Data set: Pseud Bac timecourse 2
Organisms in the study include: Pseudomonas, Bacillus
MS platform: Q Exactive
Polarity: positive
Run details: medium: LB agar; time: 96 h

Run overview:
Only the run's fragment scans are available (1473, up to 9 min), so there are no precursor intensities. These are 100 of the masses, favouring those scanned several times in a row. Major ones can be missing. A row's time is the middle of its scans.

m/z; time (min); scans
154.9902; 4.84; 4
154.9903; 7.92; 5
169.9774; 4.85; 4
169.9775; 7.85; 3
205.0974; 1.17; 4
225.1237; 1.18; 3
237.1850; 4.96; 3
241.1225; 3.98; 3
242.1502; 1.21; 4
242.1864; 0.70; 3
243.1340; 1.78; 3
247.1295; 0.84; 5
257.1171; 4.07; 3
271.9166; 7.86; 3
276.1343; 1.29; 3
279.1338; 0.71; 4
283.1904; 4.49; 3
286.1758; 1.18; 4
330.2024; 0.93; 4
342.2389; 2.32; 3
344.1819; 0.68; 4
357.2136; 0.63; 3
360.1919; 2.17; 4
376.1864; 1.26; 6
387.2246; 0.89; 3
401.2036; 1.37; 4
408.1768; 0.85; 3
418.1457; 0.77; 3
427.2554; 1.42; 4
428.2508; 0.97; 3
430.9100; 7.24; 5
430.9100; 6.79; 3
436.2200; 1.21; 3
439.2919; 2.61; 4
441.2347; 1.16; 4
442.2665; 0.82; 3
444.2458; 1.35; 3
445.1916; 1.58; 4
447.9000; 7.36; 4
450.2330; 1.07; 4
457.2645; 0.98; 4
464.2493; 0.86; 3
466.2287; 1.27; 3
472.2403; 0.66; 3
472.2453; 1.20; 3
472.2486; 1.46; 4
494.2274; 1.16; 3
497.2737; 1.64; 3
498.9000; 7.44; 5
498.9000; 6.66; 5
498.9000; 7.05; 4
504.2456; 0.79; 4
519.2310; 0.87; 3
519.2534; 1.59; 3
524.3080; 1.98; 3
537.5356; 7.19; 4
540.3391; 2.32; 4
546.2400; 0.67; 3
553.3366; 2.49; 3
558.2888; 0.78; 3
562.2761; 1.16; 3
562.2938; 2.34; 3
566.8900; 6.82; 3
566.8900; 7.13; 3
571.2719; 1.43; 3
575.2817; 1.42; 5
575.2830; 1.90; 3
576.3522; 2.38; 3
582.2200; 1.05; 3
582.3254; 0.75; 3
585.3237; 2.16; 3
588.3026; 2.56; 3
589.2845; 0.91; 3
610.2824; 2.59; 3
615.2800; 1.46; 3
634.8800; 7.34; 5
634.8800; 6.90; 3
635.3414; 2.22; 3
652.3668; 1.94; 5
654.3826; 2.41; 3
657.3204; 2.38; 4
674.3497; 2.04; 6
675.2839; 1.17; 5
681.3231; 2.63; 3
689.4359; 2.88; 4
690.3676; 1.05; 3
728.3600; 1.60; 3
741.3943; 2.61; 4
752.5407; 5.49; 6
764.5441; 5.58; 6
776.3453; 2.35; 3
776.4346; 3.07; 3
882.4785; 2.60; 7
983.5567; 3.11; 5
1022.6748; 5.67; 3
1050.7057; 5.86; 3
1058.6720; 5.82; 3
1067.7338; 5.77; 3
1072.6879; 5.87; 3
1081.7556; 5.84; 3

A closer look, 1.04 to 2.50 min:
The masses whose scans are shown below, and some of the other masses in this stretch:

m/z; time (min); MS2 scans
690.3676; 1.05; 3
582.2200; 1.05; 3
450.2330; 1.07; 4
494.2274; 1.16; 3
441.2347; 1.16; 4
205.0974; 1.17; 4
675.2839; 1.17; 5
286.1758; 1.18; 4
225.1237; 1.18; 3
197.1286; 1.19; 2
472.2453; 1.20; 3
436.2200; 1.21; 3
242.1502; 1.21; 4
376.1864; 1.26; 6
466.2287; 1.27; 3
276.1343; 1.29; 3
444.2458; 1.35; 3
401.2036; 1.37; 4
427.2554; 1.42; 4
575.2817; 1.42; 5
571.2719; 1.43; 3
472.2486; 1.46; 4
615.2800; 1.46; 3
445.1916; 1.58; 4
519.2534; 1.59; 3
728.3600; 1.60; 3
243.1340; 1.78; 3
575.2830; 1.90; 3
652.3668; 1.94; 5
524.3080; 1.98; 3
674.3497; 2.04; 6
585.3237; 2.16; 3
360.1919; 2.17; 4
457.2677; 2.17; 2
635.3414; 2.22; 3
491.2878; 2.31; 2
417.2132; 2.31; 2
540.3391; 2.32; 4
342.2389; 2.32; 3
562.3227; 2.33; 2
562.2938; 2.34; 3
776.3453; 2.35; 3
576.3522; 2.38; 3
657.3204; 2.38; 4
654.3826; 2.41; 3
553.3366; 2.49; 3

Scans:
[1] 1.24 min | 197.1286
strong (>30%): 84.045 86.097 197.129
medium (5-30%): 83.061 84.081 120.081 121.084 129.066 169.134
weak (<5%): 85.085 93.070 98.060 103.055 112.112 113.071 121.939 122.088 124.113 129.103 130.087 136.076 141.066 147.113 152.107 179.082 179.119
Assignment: The ion is C10H17N2O2+. (p = 0.99).
Assigned peaks:
83.061: C4H7N2+
84.045: C4H6NO+
84.081: C5H10N+
86.097: C5H12N+
113.071: C5H9N2O+ (C5H8O lost)
120.081: C8H10N+ (C2H7NO2 lost)
129.066: C5H9N2O2+ (C5H8 lost)
129.103: C6H13N2O+ (C4H4O lost)
130.087: C6H12NO2+ (C4H5N lost)
141.066: C6H9N2O2+ (C4H8 lost)
152.107: C9H14NO+ (CH3NO lost)
169.134: C9H17N2O+ (CO lost)
179.119: C10H15N2O+ (H2O lost)
197.129: C10H17N2O2+ precursor

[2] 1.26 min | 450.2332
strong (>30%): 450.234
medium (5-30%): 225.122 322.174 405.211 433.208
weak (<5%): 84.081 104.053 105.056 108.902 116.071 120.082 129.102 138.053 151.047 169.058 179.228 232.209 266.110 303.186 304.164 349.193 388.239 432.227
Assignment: C19H33N5NaO6+; most likely C19H33N5O6 as [M+Na]+. No structure assigned. (p = 0.97).
Assigned peaks:
84.081: C5H10N+
120.082: C8H10N+
129.102: C6H13N2O+
138.053: C5H9NNaO2+
169.058: C5H10N2NaO3+
225.122: C9H18N2NaO3+
304.164: C14H23N3NaO3+
322.174: C14H25N3NaO4+
405.211: C18H30N4NaO5+ (CH3NO lost)
450.234: C19H33N5NaO6+ precursor
Candidates for C19H33N5O6 [M+Na]+, with the chance of each:
CC(C)CC(NC(=O)C(C)N)C(=O)N1CCCC1C(=O)NC(CCC(N)=O)C(=O)O (in silico), p=14%
CCC(C)C(NC(=O)C(C)N)C(=O)N1CCCC1C(=O)NC(CCC(N)=O)C(=O)O (in silico), p=5%
other, p=81%

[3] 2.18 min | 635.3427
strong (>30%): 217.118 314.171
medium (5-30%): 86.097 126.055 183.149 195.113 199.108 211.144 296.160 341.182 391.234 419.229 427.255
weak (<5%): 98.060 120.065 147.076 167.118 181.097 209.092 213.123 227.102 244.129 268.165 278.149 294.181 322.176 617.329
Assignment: C30H47N6O9+; most likely C30H46N6O9 as [M+H]+. No structure assigned. (p = 0.94).
Assigned peaks:
86.097: C5H12N+
98.060: C5H8NO+
126.055: C6H8NO2+
183.149: C10H19N2O+
195.113: C10H15N2O2+
199.108: C9H15N2O3+
211.144: C11H19N2O2+
217.118: C9H17N2O4+
296.160: C14H22N3O4+
314.171: C14H24N3O5+
427.255: C20H35N4O6+
617.329: C30H45N6O8+ (H2O lost)
Candidates for C30H46N6O9 [M+H]+, with the chance of each:
CC(C)CC(NC(=O)C1CCCN1C(=O)C1CCC(=O)N1)C(=O)N1CCCC1C(=O)N1CCCC1C(=O)NC(C(=O)O)C(C)O (in silico), p=13%
CCC(C)C(NC(=O)C1CCCN1C(=O)C1CCC(=O)N1)C(=O)N1CCCC1C(=O)N1CCCC1C(=O)NC(C(=O)O)C(C)O (in silico), p=3%
other, p=84%

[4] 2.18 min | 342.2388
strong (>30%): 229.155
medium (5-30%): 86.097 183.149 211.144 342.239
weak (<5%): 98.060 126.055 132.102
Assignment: [M+H]+, C17H31N3O4, CCC(C)C(N)C(=O)N1CCCC1C(=O)NC(C(=O)O)C(C)CC, diprotin A [level 2] Isomers are not excluded.
Assigned peaks:
86.097: C5H12N+
98.060: C5H8NO+
126.055: C6H8NO2+
132.102: C6H14NO2+
183.149: C10H19N2O+
211.144: C11H19N2O2+
229.155: C11H21N2O3+
342.239: C17H32N3O4+ precursor

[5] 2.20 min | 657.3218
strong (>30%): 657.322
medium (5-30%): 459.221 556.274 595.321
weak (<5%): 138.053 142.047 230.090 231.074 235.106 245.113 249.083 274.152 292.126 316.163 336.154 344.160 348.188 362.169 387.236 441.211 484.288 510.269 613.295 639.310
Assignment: C30H46N6NaO9+; most likely C30H46N6O9 as [M+Na]+. No structure assigned. (p = 1.00).
Assigned peaks:
235.106: C10H16N2NaO3+
274.152: C13H21N3NaO2+
316.163: C15H23N3NaO3+
336.154: C14H23N3NaO5+
362.169: C16H25N3NaO5+
556.274: C26H39N5NaO7+
595.321: C29H44N6NaO6+ (CH2O3 lost)
613.295: C28H42N6NaO8+ (C2H4O lost)
639.310: C30H44N6NaO8+ (H2O lost)
657.322: C30H46N6NaO9+ precursor
Candidates for C30H46N6O9 [M+Na]+, with the chance of each:
CC(C)CC(NC(=O)C1CCCN1C(=O)C1CCC(=O)N1)C(=O)N1CCCC1C(=O)N1CCCC1C(=O)NC(C(=O)O)C(C)O (in silico), p=13%
CCC(C)C(NC(=O)C1CCCN1C(=O)C1CCC(=O)N1)C(=O)N1CCCC1C(=O)N1CCCC1C(=O)NC(C(=O)O)C(C)O (in silico), p=7%
other, p=80%

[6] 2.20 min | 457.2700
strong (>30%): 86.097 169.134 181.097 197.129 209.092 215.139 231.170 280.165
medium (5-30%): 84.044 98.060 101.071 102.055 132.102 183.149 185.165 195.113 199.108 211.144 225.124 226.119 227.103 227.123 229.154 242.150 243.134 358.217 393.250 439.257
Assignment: Formula C26H36N2O5 ([M+H]+), rings plus double bonds: 10. No structure assigned.
Assigned peaks:
84.044: C4H6NO+
86.097: C5H12N+
98.060: C5H8NO+
101.071: C4H9N2O+
102.055: C4H8NO2+
132.102: C6H14NO2+
169.134: C9H17N2O+
181.097: C9H13N2O2+
183.149: C10H19N2O+
185.165: C10H21N2O+
195.113: C10H15N2O2+
197.129: C10H17N2O2+
199.108: C9H15N2O3+
209.092: C10H13N2O3+
211.144: C11H19N2O2+
215.139: C10H19N2O3+
225.124: C11H17N2O3+
227.103: C10H15N2O4+
229.154: C11H21N2O3+
231.170: C11H23N2O3+
243.134: C11H19N2O4+
358.217: C25H28NO+
393.250: C22H35NO5+•

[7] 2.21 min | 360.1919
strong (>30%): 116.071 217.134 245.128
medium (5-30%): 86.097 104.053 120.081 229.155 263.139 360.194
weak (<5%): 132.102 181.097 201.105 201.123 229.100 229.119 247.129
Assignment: The ion is C19H26N3O4+. Possibly formed in the source. (p = 0.99).
Assigned peaks:
86.097: C5H12N+
116.071: C5H10NO2+
120.081: C8H10N+
217.134: C13H17N2O+
229.155: C11H21N2O3+
245.128: C14H17N2O2+
263.139: C14H19N2O3+ (C5H7NO lost)
360.194: C19H26N3O4+ precursor

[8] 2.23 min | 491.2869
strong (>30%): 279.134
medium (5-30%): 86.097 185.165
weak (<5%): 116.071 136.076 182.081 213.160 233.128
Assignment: C25H39N4O6+; most likely C25H38N4O6 as [M+H]+. No structure assigned. (p = 1.00).
Assigned peaks:
86.097: C5H12N+
136.076: C8H10NO+
185.165: C10H21N2O+
213.160: C11H21N2O2+
279.134: C14H19N2O4+
Candidates for C25H38N4O6 [M+H]+, with the chance of each:
CCC(C)C(NC(=O)C(N)C(C)C)C(=O)N1CCCC1C(=O)NC(Cc1ccc(O)cc1)C(=O)O (in silico), p=5%
CC(C)CC(N)C(=O)NC(C(=O)N1CCCC1C(=O)NC(Cc1ccc(O)cc1)C(=O)O)C(C)C (in silico), p=3%
CCC(C)C(N)C(=O)NC(C(=O)N1CCCC1C(=O)NC(Cc1ccc(O)cc1)C(=O)O)C(C)C (in silico), p=3%
CC(C)CC(NC(=O)C(N)C(C)C)C(=O)N1CCCC1C(=O)NC(Cc1ccc(O)cc1)C(=O)O (in silico), p=3%
other, p=86%

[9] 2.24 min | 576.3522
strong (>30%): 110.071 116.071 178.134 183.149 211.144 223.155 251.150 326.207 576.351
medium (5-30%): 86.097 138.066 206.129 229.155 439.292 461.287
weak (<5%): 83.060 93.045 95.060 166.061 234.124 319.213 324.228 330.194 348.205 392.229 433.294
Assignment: C28H46N7O6+; most likely C28H45N7O6 as [M+H]+. No structure assigned. (p = 0.99).
Assigned peaks:
86.097: C5H12N+
110.071: C5H8N3+
116.071: C5H10NO2+
138.066: C6H8N3O+
178.134: C10H16N3+
183.149: C10H19N2O+
206.129: C11H16N3O+
211.144: C11H19N2O2+
223.155: C11H19N4O+
229.155: C11H21N2O3+
251.150: C12H19N4O2+
326.207: C16H28N3O4+
439.292: C22H39N4O5+
461.287: C23H37N6O4+
576.351: C28H46N7O6+ precursor

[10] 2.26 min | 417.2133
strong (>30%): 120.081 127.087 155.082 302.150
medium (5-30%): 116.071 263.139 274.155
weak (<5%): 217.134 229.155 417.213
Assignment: C21H29N4O5+; most likely C21H28N4O5 as [M+H]+. No structure assigned. (p = 0.99).
Assigned peaks:
116.071: C5H10NO2+
120.081: C8H10N+
127.087: C6H11N2O+
155.082: C7H11N2O2+
263.139: C14H19N2O3+
274.155: C15H20N3O2+
302.150: C16H20N3O3+
417.213: C21H29N4O5+ precursor
Candidates for C21H28N4O5 [M+H]+, with the chance of each:
NCC(=O)N1CCCC1C(=O)NC(Cc1ccccc1)C(=O)N1CCCC1C(=O)O (in silico), p=21%
other, p=79%

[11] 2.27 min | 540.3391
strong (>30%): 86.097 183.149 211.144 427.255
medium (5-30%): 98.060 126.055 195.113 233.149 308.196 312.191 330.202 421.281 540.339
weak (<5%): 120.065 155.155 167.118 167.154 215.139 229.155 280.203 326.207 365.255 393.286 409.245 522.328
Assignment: C26H46N5O7+; most likely C26H45N5O7 as [M+H]+. No structure assigned. (p = 1.00).
Assigned peaks:
86.097: C5H12N+
98.060: C5H8NO+
126.055: C6H8NO2+
183.149: C10H19N2O+
195.113: C10H15N2O2+
211.144: C11H19N2O2+
215.139: C10H19N2O3+
233.149: C10H21N2O4+
308.196: C16H26N3O3+
312.191: C15H26N3O4+
330.202: C15H28N3O5+
421.281: C22H37N4O4+
427.255: C20H35N4O6+
540.339: C26H46N5O7+ precursor
Candidates for C26H45N5O7 [M+H]+, with the chance of each:
CCC(C)C(N)C(=O)N1CCCC1C(=O)N1CCCC1C(=O)NC(CC(C)C)C(=O)NC(C(=O)O)C(C)O, p=46%
CCC(C)C(N)C(=O)N1CCCC1C(=O)N1CCCC1C(=O)NC(C(=O)NC(C(=O)O)C(C)O)C(C)CC (in silico), p=4%
CC(C)CC(N)C(=O)N1CCCC1C(=O)N1CCCC1C(=O)NC(CC(C)C)C(=O)NC(C(=O)O)C(C)O (in silico), p=3%
other, p=47%

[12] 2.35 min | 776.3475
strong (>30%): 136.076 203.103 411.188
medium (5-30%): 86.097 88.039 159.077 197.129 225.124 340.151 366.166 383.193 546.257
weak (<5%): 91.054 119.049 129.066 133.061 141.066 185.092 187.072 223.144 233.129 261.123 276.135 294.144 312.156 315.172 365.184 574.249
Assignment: C35H50N7O13+; most likely C35H49N7O13 as [M+H]+. No structure assigned. (p = 0.92).
Assigned peaks:
86.097: C5H12N+
88.039: C3H6NO2+
136.076: C8H10NO+
141.066: C6H9N2O2+
159.077: C6H11N2O3+
187.072: C7H11N2O4+
197.129: C10H17N2O2+
203.103: C8H15N2O4+
225.124: C11H17N2O3+
340.151: C15H22N3O6+
366.166: C17H24N3O6+
383.193: C17H27N4O6+
411.188: C18H27N4O7+
546.257: C26H36N5O8+
Candidates for C35H49N7O13 [M+H]+, with the chance of each:
CC(C)CC(NC(=O)C1CCC(=O)N1)C(=O)NC(CC(=O)O)C(=O)NC(C)C(=O)NC(Cc1ccc(O)cc1)C(=O)N1CCCC1C(=O)NC(CO)C(=O)O (in silico), p=10%
other, p=90%

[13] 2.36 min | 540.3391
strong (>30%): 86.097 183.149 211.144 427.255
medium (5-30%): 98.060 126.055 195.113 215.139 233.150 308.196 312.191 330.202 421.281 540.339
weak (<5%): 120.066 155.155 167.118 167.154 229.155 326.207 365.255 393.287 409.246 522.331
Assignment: C26H46N5O7+; most likely C26H45N5O7 as [M+H]+. No structure assigned. (p = 1.00). Class: Polypeptides.
Assigned peaks:
86.097: C5H12N+
98.060: C5H8NO+
126.055: C6H8NO2+
183.149: C10H19N2O+
195.113: C10H15N2O2+
211.144: C11H19N2O2+
215.139: C10H19N2O3+
233.150: C10H21N2O4+
308.196: C16H26N3O3+
312.191: C15H26N3O4+
330.202: C15H28N3O5+
393.287: C21H37N4O3+
421.281: C22H37N4O4+
427.255: C20H35N4O6+
540.339: C26H46N5O7+ precursor
Candidates for C26H45N5O7 [M+H]+, with the chance of each:
CCC(C)C(N)C(=O)N1CCCC1C(=O)N1CCCC1C(=O)NC(CC(C)C)C(=O)NC(C(=O)O)C(C)O, p=46%
CCC(C)C(N)C(=O)N1CCCC1C(=O)N1CCCC1C(=O)NC(C(=O)NC(C(=O)O)C(C)O)C(C)CC (in silico), p=4%
CC(C)CC(N)C(=O)N1CCCC1C(=O)N1CCCC1C(=O)NC(CC(C)C)C(=O)NC(C(=O)O)C(C)O (in silico), p=3%
other, p=47%

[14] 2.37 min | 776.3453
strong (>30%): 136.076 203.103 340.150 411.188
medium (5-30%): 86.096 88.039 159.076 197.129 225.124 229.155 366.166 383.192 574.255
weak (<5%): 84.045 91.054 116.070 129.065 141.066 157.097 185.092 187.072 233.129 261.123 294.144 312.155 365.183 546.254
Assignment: C35H50N7O13+; most likely C35H49N7O13 as [M+H]+. No structure assigned. (p = 0.93).
Assigned peaks:
86.096: C5H12N+
88.039: C3H6NO2+
136.076: C8H10NO+
159.076: C6H11N2O3+
197.129: C10H17N2O2+
203.103: C8H15N2O4+
225.124: C11H17N2O3+
229.155: C11H21N2O3+
340.150: C15H22N3O6+
366.166: C17H24N3O6+
574.255: C32H36N3O7+
Candidates for C35H49N7O13 [M+H]+, with the chance of each:
CC(C)CC(NC(=O)C1CCC(=O)N1)C(=O)NC(CC(=O)O)C(=O)NC(C)C(=O)NC(Cc1ccc(O)cc1)C(=O)N1CCCC1C(=O)NC(CO)C(=O)O (in silico), p=10%
other, p=90%

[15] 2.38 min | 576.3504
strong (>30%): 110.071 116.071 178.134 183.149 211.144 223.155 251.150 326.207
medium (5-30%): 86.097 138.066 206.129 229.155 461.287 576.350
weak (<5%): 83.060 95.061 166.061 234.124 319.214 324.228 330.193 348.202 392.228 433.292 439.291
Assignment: C28H46N7O6+; most likely C28H45N7O6 as [M+H]+. No structure assigned. (p = 1.00).
Assigned peaks:
86.097: C5H12N+
110.071: C5H8N3+
116.071: C5H10NO2+
138.066: C6H8N3O+
178.134: C10H16N3+
183.149: C10H19N2O+
206.129: C11H16N3O+
211.144: C11H19N2O2+
223.155: C11H19N4O+
229.155: C11H21N2O3+
251.150: C12H19N4O2+
326.207: C16H28N3O4+
461.287: C23H37N6O4+
576.350: C28H46N7O6+ precursor

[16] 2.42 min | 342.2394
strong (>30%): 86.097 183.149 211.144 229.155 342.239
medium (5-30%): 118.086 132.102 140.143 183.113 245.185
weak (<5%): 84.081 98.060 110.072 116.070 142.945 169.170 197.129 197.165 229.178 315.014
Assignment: diprotin A, CCC(C)C(N)C(=O)N1CCCC1C(=O)NC(C(=O)O)C(C)CC or a close isomer (C17H31N3O4, [M+H]+). (p = 0.96).
Assigned peaks:
86.097: C5H12N+
118.086: C5H12NO2+
132.102: C6H14NO2+
140.143: C9H18N+
183.113: C9H15N2O2+
183.149: C10H19N2O+
211.144: C11H19N2O2+
229.155: C11H21N2O3+
245.185: C12H25N2O3+ (C5H7NO lost)
342.239: C17H32N3O4+ precursor
Candidates for C17H31N3O4 [M+H]+, with the chance of each:
diprotin A, CCC(C)C(N)C(=O)N1CCCC1C(=O)NC(C(=O)O)C(C)CC, p=19%
Leu-Pro-Ile, CCC(C)C(NC(=O)C1CCCN1C(=O)C(N)CC(C)C)C(=O)O, p=7%
Ile-Pro-Leu, CCC(C)C(N)C(=O)N1CCCC1C(=O)NC(CC(C)C)C(=O)O, p=6%
Leu-Pro-Leu, CC(C)CC(N)C(=O)N1CCCC1C(=O)NC(CC(C)C)C(=O)O, p=5%
other, p=63%

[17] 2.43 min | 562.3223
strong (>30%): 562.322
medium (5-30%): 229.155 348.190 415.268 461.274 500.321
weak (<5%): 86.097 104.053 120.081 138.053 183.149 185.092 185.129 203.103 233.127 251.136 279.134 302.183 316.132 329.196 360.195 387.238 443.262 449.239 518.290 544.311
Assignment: Appears at about the same time as scan 11, and the two masses fit one molecule, C26H45N5O7, as [M+H]+ there and [M+Na]+ here. Tentatively CCC(C)C(N)C(=O)N1CCCC1C(=O)N1CCCC1C(=O)NC(CC(C)C)C(=O)NC(C(=O)O)C(C)O or a related isomer (C26H45N5O7, [M+Na]+). (p = 0.52).
Assigned peaks:
86.097: C5H12N+
138.053: C5H9NNaO2+
185.092: C8H13N2O3+
203.103: C8H15N2O4+
229.155: C11H21N2O3+
279.134: C14H19N2O4+
348.190: C16H27N3NaO4+
443.262: C22H36N4NaO4+
461.274: C22H38N4NaO5+
500.321: C25H43N5NaO4+ (CH2O3 lost)
544.311: C26H43N5NaO6+ (H2O lost)
562.322: C26H45N5NaO7+ precursor
Candidates for C26H45N5O7 [M+Na]+, with the chance of each:
CCC(C)C(N)C(=O)N1CCCC1C(=O)N1CCCC1C(=O)NC(CC(C)C)C(=O)NC(C(=O)O)C(C)O, p=26%
CCC(C)C(N)C(=O)N1CCCC1C(=O)N1CCCC1C(=O)NC(C(=O)NC(C(=O)O)C(C)O)C(C)CC (in silico), p=5%
CC(C)CC(N)C(=O)N1CCCC1C(=O)N1CCCC1C(=O)NC(CC(C)C)C(=O)NC(C(=O)O)C(C)O (in silico), p=3%
CCC(C)C(NC(=O)C1CCCN1C(=O)C1CCCN1C(=O)C(N)CC(C)C)C(=O)NC(C(=O)O)C(C)O (in silico), p=3%
other, p=63%

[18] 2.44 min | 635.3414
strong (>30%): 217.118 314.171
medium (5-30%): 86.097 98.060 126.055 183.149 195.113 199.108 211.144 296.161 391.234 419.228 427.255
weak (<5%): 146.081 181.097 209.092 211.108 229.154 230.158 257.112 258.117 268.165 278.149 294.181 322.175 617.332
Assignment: C30H47N6O9+; most likely C30H46N6O9 as [M+H]+. No structure assigned. (p = 0.94). Class: Polypeptides.
Assigned peaks:
86.097: C5H12N+
98.060: C5H8NO+
126.055: C6H8NO2+
183.149: C10H19N2O+
195.113: C10H15N2O2+
199.108: C9H15N2O3+
211.144: C11H19N2O2+
217.118: C9H17N2O4+
229.154: C11H21N2O3+
296.161: C14H22N3O4+
314.171: C14H24N3O5+
427.255: C20H35N4O6+
Candidates for C30H46N6O9 [M+H]+, with the chance of each:
CC(C)CC(NC(=O)C1CCCN1C(=O)C1CCC(=O)N1)C(=O)N1CCCC1C(=O)N1CCCC1C(=O)NC(C(=O)O)C(C)O (in silico), p=13%
CCC(C)C(NC(=O)C1CCCN1C(=O)C1CCC(=O)N1)C(=O)N1CCCC1C(=O)N1CCCC1C(=O)NC(C(=O)O)C(C)O (in silico), p=3%
other, p=84%

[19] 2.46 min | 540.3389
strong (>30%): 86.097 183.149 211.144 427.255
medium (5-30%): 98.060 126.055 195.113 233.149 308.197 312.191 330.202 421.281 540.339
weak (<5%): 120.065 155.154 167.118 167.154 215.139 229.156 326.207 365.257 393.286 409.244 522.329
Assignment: Comes out with scan 17, and together they fit one molecule, C26H45N5O7, as [M+Na]+ there and [M+H]+ here. So this ion is probably C26H46N5O7+.
Assigned peaks:
86.097: C5H12N+
98.060: C5H8NO+
126.055: C6H8NO2+
183.149: C10H19N2O+
195.113: C10H15N2O2+
211.144: C11H19N2O2+
215.139: C10H19N2O3+
233.149: C10H21N2O4+
308.197: C16H26N3O3+
312.191: C15H26N3O4+
330.202: C15H28N3O5+
393.286: C21H37N4O3+
421.281: C22H37N4O4+
427.255: C20H35N4O6+
540.339: C26H46N5O7+ precursor
Candidates for C26H45N5O7 [M+H]+, with the chance of each:
CCC(C)C(N)C(=O)N1CCCC1C(=O)N1CCCC1C(=O)NC(CC(C)C)C(=O)NC(C(=O)O)C(C)O, p=46%
CCC(C)C(N)C(=O)N1CCCC1C(=O)N1CCCC1C(=O)NC(C(=O)NC(C(=O)O)C(C)O)C(C)CC (in silico), p=4%
CC(C)CC(N)C(=O)N1CCCC1C(=O)N1CCCC1C(=O)NC(CC(C)C)C(=O)NC(C(=O)O)C(C)O (in silico), p=3%
other, p=47%

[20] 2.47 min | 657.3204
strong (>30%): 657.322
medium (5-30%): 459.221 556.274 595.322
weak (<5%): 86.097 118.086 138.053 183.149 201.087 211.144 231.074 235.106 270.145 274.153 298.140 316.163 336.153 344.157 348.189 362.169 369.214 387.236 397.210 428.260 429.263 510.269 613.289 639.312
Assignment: C30H46N6NaO9+; most likely C30H46N6O9 as [M+Na]+. No structure assigned. (p = 0.98). Class: Polypeptides.
Assigned peaks:
86.097: C5H12N+
183.149: C10H19N2O+
201.087: C8H13N2O4+
274.153: C13H21N3NaO2+
298.140: C13H20N3O5+
316.163: C15H23N3NaO3+
336.153: C14H23N3NaO5+
362.169: C16H25N3NaO5+
397.210: C21H30N2NaO4+
556.274: C26H39N5NaO7+
595.322: C29H44N6NaO6+ (CH2O3 lost)
639.312: C30H44N6NaO8+ (H2O lost)
657.322: C30H46N6NaO9+ precursor
Candidates for C30H46N6O9 [M+Na]+, with the chance of each:
CC(C)CC(NC(=O)C1CCCN1C(=O)C1CCC(=O)N1)C(=O)N1CCCC1C(=O)N1CCCC1C(=O)NC(C(=O)O)C(C)O (in silico), p=13%
CCC(C)C(NC(=O)C1CCCN1C(=O)C1CCC(=O)N1)C(=O)N1CCCC1C(=O)N1CCCC1C(=O)NC(C(=O)O)C(C)O (in silico), p=7%
other, p=80%

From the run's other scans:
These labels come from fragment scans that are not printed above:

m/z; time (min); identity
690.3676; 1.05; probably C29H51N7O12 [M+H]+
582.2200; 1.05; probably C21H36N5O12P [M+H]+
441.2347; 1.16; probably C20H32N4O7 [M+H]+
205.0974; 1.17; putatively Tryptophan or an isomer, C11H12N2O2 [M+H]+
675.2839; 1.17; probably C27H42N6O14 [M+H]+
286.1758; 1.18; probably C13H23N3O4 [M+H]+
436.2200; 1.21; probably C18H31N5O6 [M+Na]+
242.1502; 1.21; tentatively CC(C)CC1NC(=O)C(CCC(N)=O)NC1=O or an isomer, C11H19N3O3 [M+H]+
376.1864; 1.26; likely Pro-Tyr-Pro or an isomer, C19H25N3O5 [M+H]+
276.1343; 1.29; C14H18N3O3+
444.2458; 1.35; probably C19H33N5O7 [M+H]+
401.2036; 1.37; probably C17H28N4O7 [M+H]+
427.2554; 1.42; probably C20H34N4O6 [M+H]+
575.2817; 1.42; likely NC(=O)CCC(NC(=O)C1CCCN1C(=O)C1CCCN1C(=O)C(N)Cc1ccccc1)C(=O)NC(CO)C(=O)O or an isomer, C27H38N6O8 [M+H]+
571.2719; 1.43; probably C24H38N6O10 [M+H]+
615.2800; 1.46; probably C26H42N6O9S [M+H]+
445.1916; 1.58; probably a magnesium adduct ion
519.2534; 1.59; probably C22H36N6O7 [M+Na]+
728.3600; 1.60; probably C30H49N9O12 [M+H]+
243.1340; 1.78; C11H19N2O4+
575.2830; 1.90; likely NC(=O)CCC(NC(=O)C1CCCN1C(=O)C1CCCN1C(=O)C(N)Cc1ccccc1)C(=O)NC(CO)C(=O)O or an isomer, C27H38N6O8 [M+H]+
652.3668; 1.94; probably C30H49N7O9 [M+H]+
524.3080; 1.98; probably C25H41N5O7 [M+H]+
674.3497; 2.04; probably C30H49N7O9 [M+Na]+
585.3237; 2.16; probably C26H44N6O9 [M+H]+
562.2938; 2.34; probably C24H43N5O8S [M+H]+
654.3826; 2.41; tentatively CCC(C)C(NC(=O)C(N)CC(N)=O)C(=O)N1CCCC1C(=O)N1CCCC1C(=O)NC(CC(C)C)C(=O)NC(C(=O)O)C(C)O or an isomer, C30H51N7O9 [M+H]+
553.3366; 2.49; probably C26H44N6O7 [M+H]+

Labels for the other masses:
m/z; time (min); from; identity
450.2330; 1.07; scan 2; probably C19H33N5O6 [M+Na]+
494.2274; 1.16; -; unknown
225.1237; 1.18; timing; probably [M+H-NH3]+ of the molecule that gives 242.1502 (tentatively CC(C)CC1NC(=O)C(CCC(N)=O)NC1=O or an isomer)
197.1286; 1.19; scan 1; C10H17N2O2+
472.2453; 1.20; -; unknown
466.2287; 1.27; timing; probably [M+Na]+ of the molecule that gives 444.2458 (C19H33N5O7)
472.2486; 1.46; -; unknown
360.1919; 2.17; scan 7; C19H26N3O4+
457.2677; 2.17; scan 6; probably C26H36N2O5 [M+H]+
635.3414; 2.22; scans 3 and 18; probably C30H46N6O9 [M+H]+
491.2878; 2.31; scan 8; probably C25H38N4O6 [M+H]+
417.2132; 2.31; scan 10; probably C21H28N4O5 [M+H]+
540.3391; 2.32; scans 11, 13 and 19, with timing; probably [M+H]+ of the molecule that gives 562.3227 (C26H45N5O7)
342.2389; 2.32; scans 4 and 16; putatively diprotin A or an isomer, C17H31N3O4 [M+H]+
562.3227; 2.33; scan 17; tentatively CCC(C)C(N)C(=O)N1CCCC1C(=O)N1CCCC1C(=O)NC(CC(C)C)C(=O)NC(C(=O)O)C(C)O or an isomer, C26H45N5O7 [M+Na]+
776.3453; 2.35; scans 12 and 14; probably C35H49N7O13 [M+H]+
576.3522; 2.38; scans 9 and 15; probably C28H45N7O6 [M+H]+
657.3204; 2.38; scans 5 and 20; probably C30H46N6O9 [M+Na]+

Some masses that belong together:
- At 1.21 min, 2 masses probably come from one molecule, tentatively CC(C)CC1NC(=O)C(CCC(N)=O)NC1=O or an isomer (C11H19N3O3): 242.1502 [M+H]+ and 225.1237 [M+H-NH3]+.
- At 1.35 min, 2 masses probably come from one molecule, C19H33N5O7: 444.2458 [M+H]+ and 466.2287 [M+Na]+.
- At 2.33 min, 2 masses probably come from one molecule, tentatively CCC(C)C(N)C(=O)N1CCCC1C(=O)N1CCCC1C(=O)NC(CC(C)C)C(=O)NC(C(=O)O)C(C)O or an isomer (C26H45N5O7): 562.3227 [M+Na]+ and 540.3391 [M+H]+.